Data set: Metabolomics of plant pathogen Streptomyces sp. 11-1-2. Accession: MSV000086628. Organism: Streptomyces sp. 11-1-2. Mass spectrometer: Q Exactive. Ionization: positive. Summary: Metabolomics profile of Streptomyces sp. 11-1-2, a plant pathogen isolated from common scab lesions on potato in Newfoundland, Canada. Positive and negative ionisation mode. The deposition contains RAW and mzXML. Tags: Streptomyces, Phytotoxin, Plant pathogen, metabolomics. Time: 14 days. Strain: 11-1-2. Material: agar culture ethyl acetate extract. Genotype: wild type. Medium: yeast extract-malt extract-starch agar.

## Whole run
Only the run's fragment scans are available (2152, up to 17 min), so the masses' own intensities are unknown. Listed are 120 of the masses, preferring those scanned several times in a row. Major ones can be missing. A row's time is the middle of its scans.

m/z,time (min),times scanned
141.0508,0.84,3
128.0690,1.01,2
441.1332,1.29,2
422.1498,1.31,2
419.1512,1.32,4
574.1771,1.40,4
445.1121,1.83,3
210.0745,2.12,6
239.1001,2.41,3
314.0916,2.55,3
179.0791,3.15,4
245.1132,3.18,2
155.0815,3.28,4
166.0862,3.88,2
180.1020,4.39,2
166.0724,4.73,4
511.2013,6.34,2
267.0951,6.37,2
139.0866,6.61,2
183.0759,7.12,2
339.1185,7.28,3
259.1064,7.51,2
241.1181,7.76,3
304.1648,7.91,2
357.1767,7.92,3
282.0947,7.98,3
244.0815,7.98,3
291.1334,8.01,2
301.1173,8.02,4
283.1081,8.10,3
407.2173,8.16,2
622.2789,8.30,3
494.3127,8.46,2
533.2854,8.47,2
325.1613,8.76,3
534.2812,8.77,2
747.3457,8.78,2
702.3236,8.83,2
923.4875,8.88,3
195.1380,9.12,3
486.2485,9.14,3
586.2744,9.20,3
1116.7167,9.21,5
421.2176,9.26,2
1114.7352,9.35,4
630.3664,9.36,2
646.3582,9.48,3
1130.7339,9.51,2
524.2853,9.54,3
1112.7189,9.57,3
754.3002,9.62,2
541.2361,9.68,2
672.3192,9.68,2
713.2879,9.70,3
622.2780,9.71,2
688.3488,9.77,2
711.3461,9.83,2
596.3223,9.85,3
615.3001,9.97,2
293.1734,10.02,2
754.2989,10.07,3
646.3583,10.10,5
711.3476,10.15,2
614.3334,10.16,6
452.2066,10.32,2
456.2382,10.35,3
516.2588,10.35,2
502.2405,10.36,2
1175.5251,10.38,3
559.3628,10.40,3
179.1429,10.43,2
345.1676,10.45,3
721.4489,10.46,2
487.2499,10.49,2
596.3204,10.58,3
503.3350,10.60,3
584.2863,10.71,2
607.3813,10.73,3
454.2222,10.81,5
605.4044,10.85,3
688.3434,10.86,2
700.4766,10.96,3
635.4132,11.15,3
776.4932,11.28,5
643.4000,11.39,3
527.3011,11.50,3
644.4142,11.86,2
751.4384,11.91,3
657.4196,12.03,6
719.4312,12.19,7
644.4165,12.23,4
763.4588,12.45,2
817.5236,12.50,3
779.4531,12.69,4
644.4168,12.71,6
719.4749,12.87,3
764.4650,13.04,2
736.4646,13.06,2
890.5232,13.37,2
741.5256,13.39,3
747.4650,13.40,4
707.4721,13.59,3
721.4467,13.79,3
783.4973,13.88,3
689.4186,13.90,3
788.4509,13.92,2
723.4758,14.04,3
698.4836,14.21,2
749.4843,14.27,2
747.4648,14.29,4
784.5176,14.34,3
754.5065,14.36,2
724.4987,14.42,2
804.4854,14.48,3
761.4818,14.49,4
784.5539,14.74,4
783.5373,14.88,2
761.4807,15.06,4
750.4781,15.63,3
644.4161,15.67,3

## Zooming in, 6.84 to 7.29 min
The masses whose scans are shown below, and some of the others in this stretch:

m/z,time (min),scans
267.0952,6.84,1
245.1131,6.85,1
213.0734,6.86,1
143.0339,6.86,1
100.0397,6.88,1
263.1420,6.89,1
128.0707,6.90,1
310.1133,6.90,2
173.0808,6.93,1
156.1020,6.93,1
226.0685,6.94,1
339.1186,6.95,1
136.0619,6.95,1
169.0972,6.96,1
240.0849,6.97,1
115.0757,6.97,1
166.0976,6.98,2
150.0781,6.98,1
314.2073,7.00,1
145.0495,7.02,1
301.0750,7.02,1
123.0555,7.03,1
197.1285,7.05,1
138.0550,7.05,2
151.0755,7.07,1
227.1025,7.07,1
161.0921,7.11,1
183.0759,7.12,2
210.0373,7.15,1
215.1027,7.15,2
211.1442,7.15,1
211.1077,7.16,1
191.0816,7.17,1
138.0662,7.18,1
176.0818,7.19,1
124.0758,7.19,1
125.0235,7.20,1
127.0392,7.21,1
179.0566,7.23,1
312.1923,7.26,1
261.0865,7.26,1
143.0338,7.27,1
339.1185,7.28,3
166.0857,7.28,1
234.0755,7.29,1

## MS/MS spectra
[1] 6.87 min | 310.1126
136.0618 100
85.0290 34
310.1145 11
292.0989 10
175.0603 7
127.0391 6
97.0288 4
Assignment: Fragments with one fitting formula: 136.0618 C5H6N5+, 127.0391 C6H7O3+, 85.0290 C4H5O2+. Possible markers: 136.0618 (protonated adenine).

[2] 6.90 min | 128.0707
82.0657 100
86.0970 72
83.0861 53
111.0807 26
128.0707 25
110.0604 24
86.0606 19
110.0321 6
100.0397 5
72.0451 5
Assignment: C6H10NO2+; most likely C6H9NO2 as [M+H]+. No structure assigned.

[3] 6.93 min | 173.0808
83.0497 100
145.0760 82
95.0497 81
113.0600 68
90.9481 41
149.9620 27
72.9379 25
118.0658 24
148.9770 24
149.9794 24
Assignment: Losses from the precursor: C2H4O2 to 113.0600. Fragments with one fitting formula: 145.0760 C9H9N2+, 118.0658 C8H8N+, 113.0600 C6H9O2+, 95.0497 C6H7O+, 83.0497 C5H7O+.

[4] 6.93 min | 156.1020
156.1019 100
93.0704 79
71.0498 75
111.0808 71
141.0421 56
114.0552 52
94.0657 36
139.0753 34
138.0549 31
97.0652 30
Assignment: C8H14NO2+; most likely C8H13NO2 as [M+H]+. No structure assigned.
Peak assignments:
- 71.0498 = C4H7O+ loss of C4H7NO
- 93.0704 = C7H9+ loss of CH5NO2
- 94.0657 = C6H8N+ loss of C2H6O2
- 97.0652 = C6H9O+ loss of C2H5NO
- 111.0808 = C7H11O+ loss of CH3NO
- 114.0552 = C5H8NO2+ loss of C3H6
- 139.0753 = C8H11O2+ loss of NH3
- 156.1019 = precursor

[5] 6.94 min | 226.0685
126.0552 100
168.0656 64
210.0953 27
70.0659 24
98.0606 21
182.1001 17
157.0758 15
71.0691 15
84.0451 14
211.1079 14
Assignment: Fragments with one fitting formula: 126.0552 C6H8NO2+, 98.0606 C5H8NO+.

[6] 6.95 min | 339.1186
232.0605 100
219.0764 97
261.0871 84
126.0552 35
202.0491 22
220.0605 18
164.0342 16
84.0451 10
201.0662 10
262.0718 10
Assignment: Ranked ion formulas (unconfirmed): C15H19N2O7+, score 0.71. Top candidate: [M+H]+ of C15H18N2O7. Under C15H19N2O7+: assigned ions: 262.0718 C13H12NO5+, 261.0871 C13H13N2O4+, 232.0605 C12H10NO4+, 220.0605 C11H10NO4+, 219.0764 C11H11N2O3+, 201.0662 C11H9N2O2+, 164.0342 C8H6NO3+, 126.0552 C6H8NO2+, 84.0451 C4H6NO+.

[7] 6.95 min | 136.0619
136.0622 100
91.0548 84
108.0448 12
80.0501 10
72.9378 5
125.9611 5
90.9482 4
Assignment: The ion is C5H6N5+.

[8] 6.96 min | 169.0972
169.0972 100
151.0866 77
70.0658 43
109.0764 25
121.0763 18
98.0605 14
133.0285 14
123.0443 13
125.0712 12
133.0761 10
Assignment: C8H13N2O2+; most likely C8H12N2O2 as [M+H]+. No structure assigned.
Ranked candidates for C8H12N2O2 [M+H]+:
- 0.54 Cyclo(-Ala-Pro), CC1N=C(O)C2CCCN2C1=O
- 0.03 N-ethenyl-N-[2-[ethenyl(formyl)amino]ethyl]formamide, C=CN(C=O)CCN(C=C)C=O
- 0.03 3-[2-[[(Z)-3-oxoprop-1-enyl]amino]ethylamino]prop-2-enal, O=CC=CNCCNC=CC=O
- 0.40 other
Peak assignments:
- 70.0658 = C4H8N+ loss of C4H5NO2
- 98.0605 = C5H8NO+ loss of C3H5NO
- 109.0764 = C6H9N2+ loss of C2H4O2
- 121.0763 = C7H9N2+ loss of CH4O2
- 123.0443 = C7H7O2+ loss of CH6N2
- 125.0712 = C6H9N2O+ loss of C2H4O
- 133.0761 = C8H9N2+ loss of 2 H2O
- 151.0866 = C8H11N2O+ loss of H2O
- 169.0972 = precursor

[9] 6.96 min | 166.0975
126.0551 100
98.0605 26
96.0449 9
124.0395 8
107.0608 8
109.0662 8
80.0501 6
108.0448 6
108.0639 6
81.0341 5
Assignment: Fragments with one fitting formula: 108.0448 C6H6NO+, 107.0608 C6H7N2+, 98.0605 C5H8NO+, 96.0449 C5H6NO+, 81.0341 C5H5O+.

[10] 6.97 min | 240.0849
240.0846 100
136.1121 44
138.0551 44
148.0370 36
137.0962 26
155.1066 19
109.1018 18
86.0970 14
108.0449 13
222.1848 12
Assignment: Fragments with one fitting formula: 138.0551 C7H8NO2+, 137.0962 C9H13O+, 136.1121 C9H14N+, 86.0970 C5H12N+. Possible markers: 86.0970 (leucine or isoleucine immonium).

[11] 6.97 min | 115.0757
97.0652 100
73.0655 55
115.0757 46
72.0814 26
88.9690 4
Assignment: C6H11O2+; most likely C6H10O2 as [M+H]+. No structure assigned.
Ranked candidates for C6H10O2 [M+H]+:
- 0.18 5-Hexanolide, CC1CCCC(=O)O1
- 0.08 3-hexenoic acid, CCC=CCC(=O)O
- 0.04 Hexane-2,5-dione, CC(=O)CCC(C)=O
- 0.03 4-ethyl-4-methyloxetan-2-one, CCC1(C)CC(=O)O1
- 0.03 Gamma-Caprolactone, CCC1CCC(=O)O1
- 0.64 other
Peak assignments:
- 73.0655 = C4H9O+ loss of C2H2O
- 97.0652 = C6H9O+ loss of H2O
- 115.0757 = precursor

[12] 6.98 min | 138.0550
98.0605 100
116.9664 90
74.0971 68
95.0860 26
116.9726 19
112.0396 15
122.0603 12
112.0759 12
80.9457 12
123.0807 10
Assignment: The ion is C7H8NO2+. Some main peaks are unassigned, so the spectrum may be mixed.

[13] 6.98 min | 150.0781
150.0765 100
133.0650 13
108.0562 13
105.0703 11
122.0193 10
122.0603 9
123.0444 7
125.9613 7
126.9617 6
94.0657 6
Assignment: Fragments with one fitting formula: 122.0603 C7H8NO+, 108.0562 C5H6N3+, 105.0703 C8H9+, 94.0657 C6H8N+.

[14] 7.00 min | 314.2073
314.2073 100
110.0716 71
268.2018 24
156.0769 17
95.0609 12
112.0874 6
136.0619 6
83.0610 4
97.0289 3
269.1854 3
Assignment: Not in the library, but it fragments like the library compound (CCCCCC(CC)NC(Cc1cnc[nH]1)C(=O)O) offset by +46.0055 = +CH2O2. Likely C15H27N3O4, observed as [M+H]+. Treat the relationship as a lead only.
Peak assignments:
- 83.0610 = C4H7N2+
- 95.0609 = C5H7N2+
- 110.0716 = C5H8N3+
- 112.0874 = C5H10N3+
- 156.0769 = C6H10N3O2+
- 268.2018 = C14H26N3O2+ loss of CH2O2
- 314.2073 = precursor

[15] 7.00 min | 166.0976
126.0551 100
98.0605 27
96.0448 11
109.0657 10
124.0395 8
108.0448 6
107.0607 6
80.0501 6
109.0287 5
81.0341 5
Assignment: Fragments with one fitting formula: 108.0448 C6H6NO+, 107.0607 C6H7N2+, 98.0605 C5H8NO+, 96.0448 C5H6NO+, 80.0501 C5H6N+.

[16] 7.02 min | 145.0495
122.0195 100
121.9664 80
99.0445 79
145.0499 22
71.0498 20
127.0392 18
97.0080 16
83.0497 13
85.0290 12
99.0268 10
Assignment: The ion is C6H9O4+. Some main peaks are unassigned, so the spectrum may be mixed.

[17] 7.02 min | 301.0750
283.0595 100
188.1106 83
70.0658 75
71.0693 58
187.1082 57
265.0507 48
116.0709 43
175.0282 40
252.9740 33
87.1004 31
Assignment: Unknown.

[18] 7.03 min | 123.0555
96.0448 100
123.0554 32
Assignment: C6H7N2O+; most likely C6H6N2O as [M+H]+. No structure assigned.
Ranked candidates for C6H6N2O [M+H]+:
- 0.13 Nicotinamide, NC(=O)c1cccnc1
- 0.11 Picolinamide, NC(=O)c1ccccn1
- 0.76 other
Peak assignments:
- 96.0448 = C5H6NO+ loss of HCN
- 123.0554 = precursor

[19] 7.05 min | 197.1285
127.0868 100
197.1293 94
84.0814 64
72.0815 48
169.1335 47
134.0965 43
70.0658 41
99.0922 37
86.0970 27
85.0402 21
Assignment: The ion is C10H17N2O2+.
Peak assignments:
- 70.0658 = C4H8N+
- 72.0815 = C4H10N+
- 84.0814 = C5H10N+
- 85.0402 = C3H5N2O+
- 86.0970 = C5H12N+
- 99.0922 = C5H11N2+ loss of C5H6O2
- 127.0868 = C6H11N2O+ loss of C4H6O
- 134.0965 = C9H12N+ loss of CH5NO2
- 169.1335 = C9H17N2O+ loss of CO
- 197.1293 = precursor

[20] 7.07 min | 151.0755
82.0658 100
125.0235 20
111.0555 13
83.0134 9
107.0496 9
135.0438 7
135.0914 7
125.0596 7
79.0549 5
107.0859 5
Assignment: Ion formula probably C9H11O2+. Some main peaks are unassigned, so the spectrum may be mixed.

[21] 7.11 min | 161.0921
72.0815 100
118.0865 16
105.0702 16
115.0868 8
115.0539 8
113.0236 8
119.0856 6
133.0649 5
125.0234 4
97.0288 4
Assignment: Tentatively N-carbamoyl-valine, CC(C)C(NC(N)=O)C(=O)O (C6H12N2O3, [M+H]+).
Ranked candidates for C6H12N2O3 [M+H]+:
- 0.61 N-carbamoyl-valine, CC(C)C(NC(N)=O)C(=O)O
- 0.39 other
Peak assignments:
- 72.0815 = C4H10N+ loss of C2H3NO3
- 97.0288 = C5H5O2+
- 115.0868 = C5H11N2O+ loss of CH2O2
- 118.0865 = C5H12NO2+ loss of HNCO

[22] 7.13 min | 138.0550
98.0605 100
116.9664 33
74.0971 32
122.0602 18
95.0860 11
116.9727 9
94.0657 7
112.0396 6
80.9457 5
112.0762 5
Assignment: The ion is C7H8NO2+.
Peak assignments:
- 94.0657 = C6H8N+ loss of CO2
- 112.0396 = C5H6NO2+ loss of C2H2

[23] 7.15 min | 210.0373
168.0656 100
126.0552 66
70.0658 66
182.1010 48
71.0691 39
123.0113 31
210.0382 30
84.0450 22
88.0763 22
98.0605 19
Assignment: The ion is C7H9NNaO5+. Another ion of the same compound would help confirm this.

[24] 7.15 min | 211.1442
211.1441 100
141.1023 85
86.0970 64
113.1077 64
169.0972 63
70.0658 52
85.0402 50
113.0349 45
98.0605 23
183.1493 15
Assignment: The ion is C11H19N2O2+.
Peak assignments:
- 70.0658 = C4H8N+
- 85.0402 = C3H5N2O+
- 86.0970 = C5H12N+
- 98.0605 = C5H8NO+
- 113.0349 = C4H5N2O2+ loss of C7H14
- 113.1077 = C6H13N2+ loss of C5H6O2
- 141.1023 = C7H13N2O+ loss of C4H6O
- 169.0972 = C8H13N2O2+ loss of C3H6
- 183.1493 = C10H19N2O+ loss of CO
- 211.1441 = precursor

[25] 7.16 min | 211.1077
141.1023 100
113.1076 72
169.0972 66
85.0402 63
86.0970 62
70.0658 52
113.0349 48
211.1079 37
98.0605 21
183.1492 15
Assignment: The ion is C10H15N2O3+.
Peak assignments:
- 70.0658 = C4H8N+
- 85.0402 = C3H5N2O+
- 86.0970 = C5H12N+
- 98.0605 = C5H8NO+
- 113.0349 = C4H5N2O2+ loss of C6H10O
- 113.1076 = C6H13N2+ loss of C4H2O3
- 141.1023 = C7H13N2O+ loss of C3H2O2
- 169.0972 = C8H13N2O2+ loss of C2H2O
- 211.1079 = precursor

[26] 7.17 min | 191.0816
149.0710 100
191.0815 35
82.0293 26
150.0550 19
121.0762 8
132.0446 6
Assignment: The ion is C10H11N2O2+.
Peak assignments:
- 82.0293 = C4H4NO+
- 121.0762 = C7H9N2+ loss of C3H2O2
- 132.0446 = C8H6NO+ loss of C2H5NO
- 149.0710 = C8H9N2O+ loss of C2H2O
- 150.0550 = C8H8NO2+ loss of C2H3N
- 191.0815 = precursor

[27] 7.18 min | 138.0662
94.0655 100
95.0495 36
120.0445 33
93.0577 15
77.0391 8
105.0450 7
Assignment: C6H8N3O+; most likely C6H7N3O as [M+H]+. No structure assigned.

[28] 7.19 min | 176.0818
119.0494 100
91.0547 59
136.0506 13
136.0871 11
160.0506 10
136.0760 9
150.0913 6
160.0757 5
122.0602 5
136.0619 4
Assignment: The ion is C9H10N3O+.
Peak assignments:
- 91.0547 = C7H7+ loss of C2H3N3O
- 119.0494 = C8H7O+ loss of CH3N3
- 122.0602 = C7H8NO+ loss of C2H2N2
- 136.0506 = C6H6N3O+ loss of C3H4
- 136.0760 = C8H10NO+ loss of CN2
- 160.0506 = C8H6N3O+ loss of CH4

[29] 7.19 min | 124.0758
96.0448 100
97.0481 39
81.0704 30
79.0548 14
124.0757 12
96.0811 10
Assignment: The ion is C7H10NO+.
Peak assignments:
- 79.0548 = C6H7+ loss of CH3NO
- 81.0704 = C6H9+ loss of HNCO
- 96.0448 = C5H6NO+ loss of C2H4
- 96.0811 = C6H10N+ loss of CO
- 124.0757 = precursor

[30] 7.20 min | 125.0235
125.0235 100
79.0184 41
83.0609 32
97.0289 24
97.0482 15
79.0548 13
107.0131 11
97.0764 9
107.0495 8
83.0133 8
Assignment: Ion formula probably C6H5O3+. Another ion of the same compound would help confirm this.

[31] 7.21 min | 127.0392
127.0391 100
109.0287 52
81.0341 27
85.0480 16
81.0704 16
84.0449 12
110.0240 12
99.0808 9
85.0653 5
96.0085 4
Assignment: The ion is C6H7O3+.
Peak assignments:
- 81.0341 = C5H5O+ loss of CH2O2
- 109.0287 = C6H5O2+ loss of H2O
- 127.0391 = precursor

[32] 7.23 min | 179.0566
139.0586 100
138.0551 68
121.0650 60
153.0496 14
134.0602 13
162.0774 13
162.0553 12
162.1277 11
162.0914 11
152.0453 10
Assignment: Losses from the precursor: HCN to 152.0453. Fragments with one fitting formula: 152.0453 C6H6N3O2+, 138.0551 C7H8NO2+, 121.0650 C8H9O+.

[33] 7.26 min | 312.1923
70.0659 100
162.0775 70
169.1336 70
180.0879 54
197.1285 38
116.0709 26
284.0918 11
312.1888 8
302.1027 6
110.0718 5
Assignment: C15H26N3O4+; most likely C15H25N3O4 as [M+H]+. No structure assigned.
Ranked candidates for C15H25N3O4 [M+H]+:
- 0.48 Pro-Val-Pro, CC(C)C(NC(=O)C1CCCN1)C(=O)N1CCCC1C(=O)O
- 0.52 other
Peak assignments:
- 70.0659 = C4H8N+
- 110.0718 = C5H8N3+
- 116.0709 = C5H10NO2+
- 169.1336 = C9H17N2O+
- 197.1285 = C10H17N2O2+
- 312.1888 = precursor

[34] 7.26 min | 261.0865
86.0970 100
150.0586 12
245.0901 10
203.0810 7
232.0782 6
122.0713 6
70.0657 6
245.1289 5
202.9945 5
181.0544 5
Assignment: Fragments with one fitting formula: 122.0713 C6H8N3+, 86.0970 C5H12N+, 70.0657 C4H8N+. Possible markers: 86.0970 (leucine or isoleucine immonium). Ranked ion formulas (unconfirmed): C13H13N2O4+, score 0.21.

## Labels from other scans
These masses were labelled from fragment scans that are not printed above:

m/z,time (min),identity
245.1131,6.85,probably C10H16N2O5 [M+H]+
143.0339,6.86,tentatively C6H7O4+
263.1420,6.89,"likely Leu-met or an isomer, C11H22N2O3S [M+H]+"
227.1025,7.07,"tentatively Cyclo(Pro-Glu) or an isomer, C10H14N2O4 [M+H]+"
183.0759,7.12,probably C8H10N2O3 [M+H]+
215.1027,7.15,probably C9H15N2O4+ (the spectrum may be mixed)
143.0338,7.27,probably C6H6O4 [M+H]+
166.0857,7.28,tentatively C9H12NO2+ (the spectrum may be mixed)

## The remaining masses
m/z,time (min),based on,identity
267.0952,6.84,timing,probably [M+Na]+ of the molecule that gives 245.1131 (C10H16N2O5)
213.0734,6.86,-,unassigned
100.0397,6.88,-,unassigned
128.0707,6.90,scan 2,probably C6H9NO2 [M+H]+
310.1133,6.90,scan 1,unassigned
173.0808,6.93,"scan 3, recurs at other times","unassigned (perhaps background, or a peak's tail)"
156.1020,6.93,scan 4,probably C8H13NO2 [M+H]+
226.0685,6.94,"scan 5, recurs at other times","unassigned (perhaps background, or a peak's tail)"
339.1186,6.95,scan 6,unassigned
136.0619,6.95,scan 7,probably C5H6N5+
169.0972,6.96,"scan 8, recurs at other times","probably C8H12N2O2 [M+H]+ (perhaps background, or a peak's tail)"
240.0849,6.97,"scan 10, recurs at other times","unassigned (perhaps background, or a peak's tail)"
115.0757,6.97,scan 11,probably C6H10O2 [M+H]+
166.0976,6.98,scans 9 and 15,unassigned
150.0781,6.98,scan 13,unassigned
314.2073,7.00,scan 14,probably C15H27N3O4 [M+H]+
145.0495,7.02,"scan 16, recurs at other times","probably C6H9O4+ (the spectrum may be mixed) (perhaps background, or a peak's tail)"
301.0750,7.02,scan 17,unassigned
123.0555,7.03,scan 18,probably C6H6N2O [M+H]+
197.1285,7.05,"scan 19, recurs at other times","C10H17N2O2+ (perhaps background, or a peak's tail)"
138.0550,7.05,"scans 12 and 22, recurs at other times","probably C7H8NO2+ (the spectrum may be mixed) (perhaps background, or a peak's tail)"
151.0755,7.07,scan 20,tentatively C9H11O2+ (the spectrum may be mixed)
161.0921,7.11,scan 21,"tentatively N-carbamoyl-valine, C6H12N2O3 [M+H]+"
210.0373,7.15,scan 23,probably C7H9NNaO5+
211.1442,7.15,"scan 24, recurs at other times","C11H19N2O2+ (perhaps background, or a peak's tail)"
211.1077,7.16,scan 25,C10H15N2O3+
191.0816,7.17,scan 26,C10H11N2O2+
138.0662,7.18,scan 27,probably C6H7N3O [M+H]+
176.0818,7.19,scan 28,C9H10N3O+
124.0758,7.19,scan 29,C7H10NO+
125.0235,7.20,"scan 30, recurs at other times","tentatively C6H5O3+ (perhaps background, or a peak's tail)"
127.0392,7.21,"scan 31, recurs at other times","C6H7O3+ (perhaps background, or a peak's tail)"
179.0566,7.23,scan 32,unassigned
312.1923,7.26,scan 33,probably C15H25N3O4 [M+H]+
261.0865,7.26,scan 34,unassigned
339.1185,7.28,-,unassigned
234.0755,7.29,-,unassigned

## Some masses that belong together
- At 6.85 min, 2 masses probably come from one molecule, C10H16N2O5: 245.1131 [M+H]+ and 267.0952 [M+Na]+.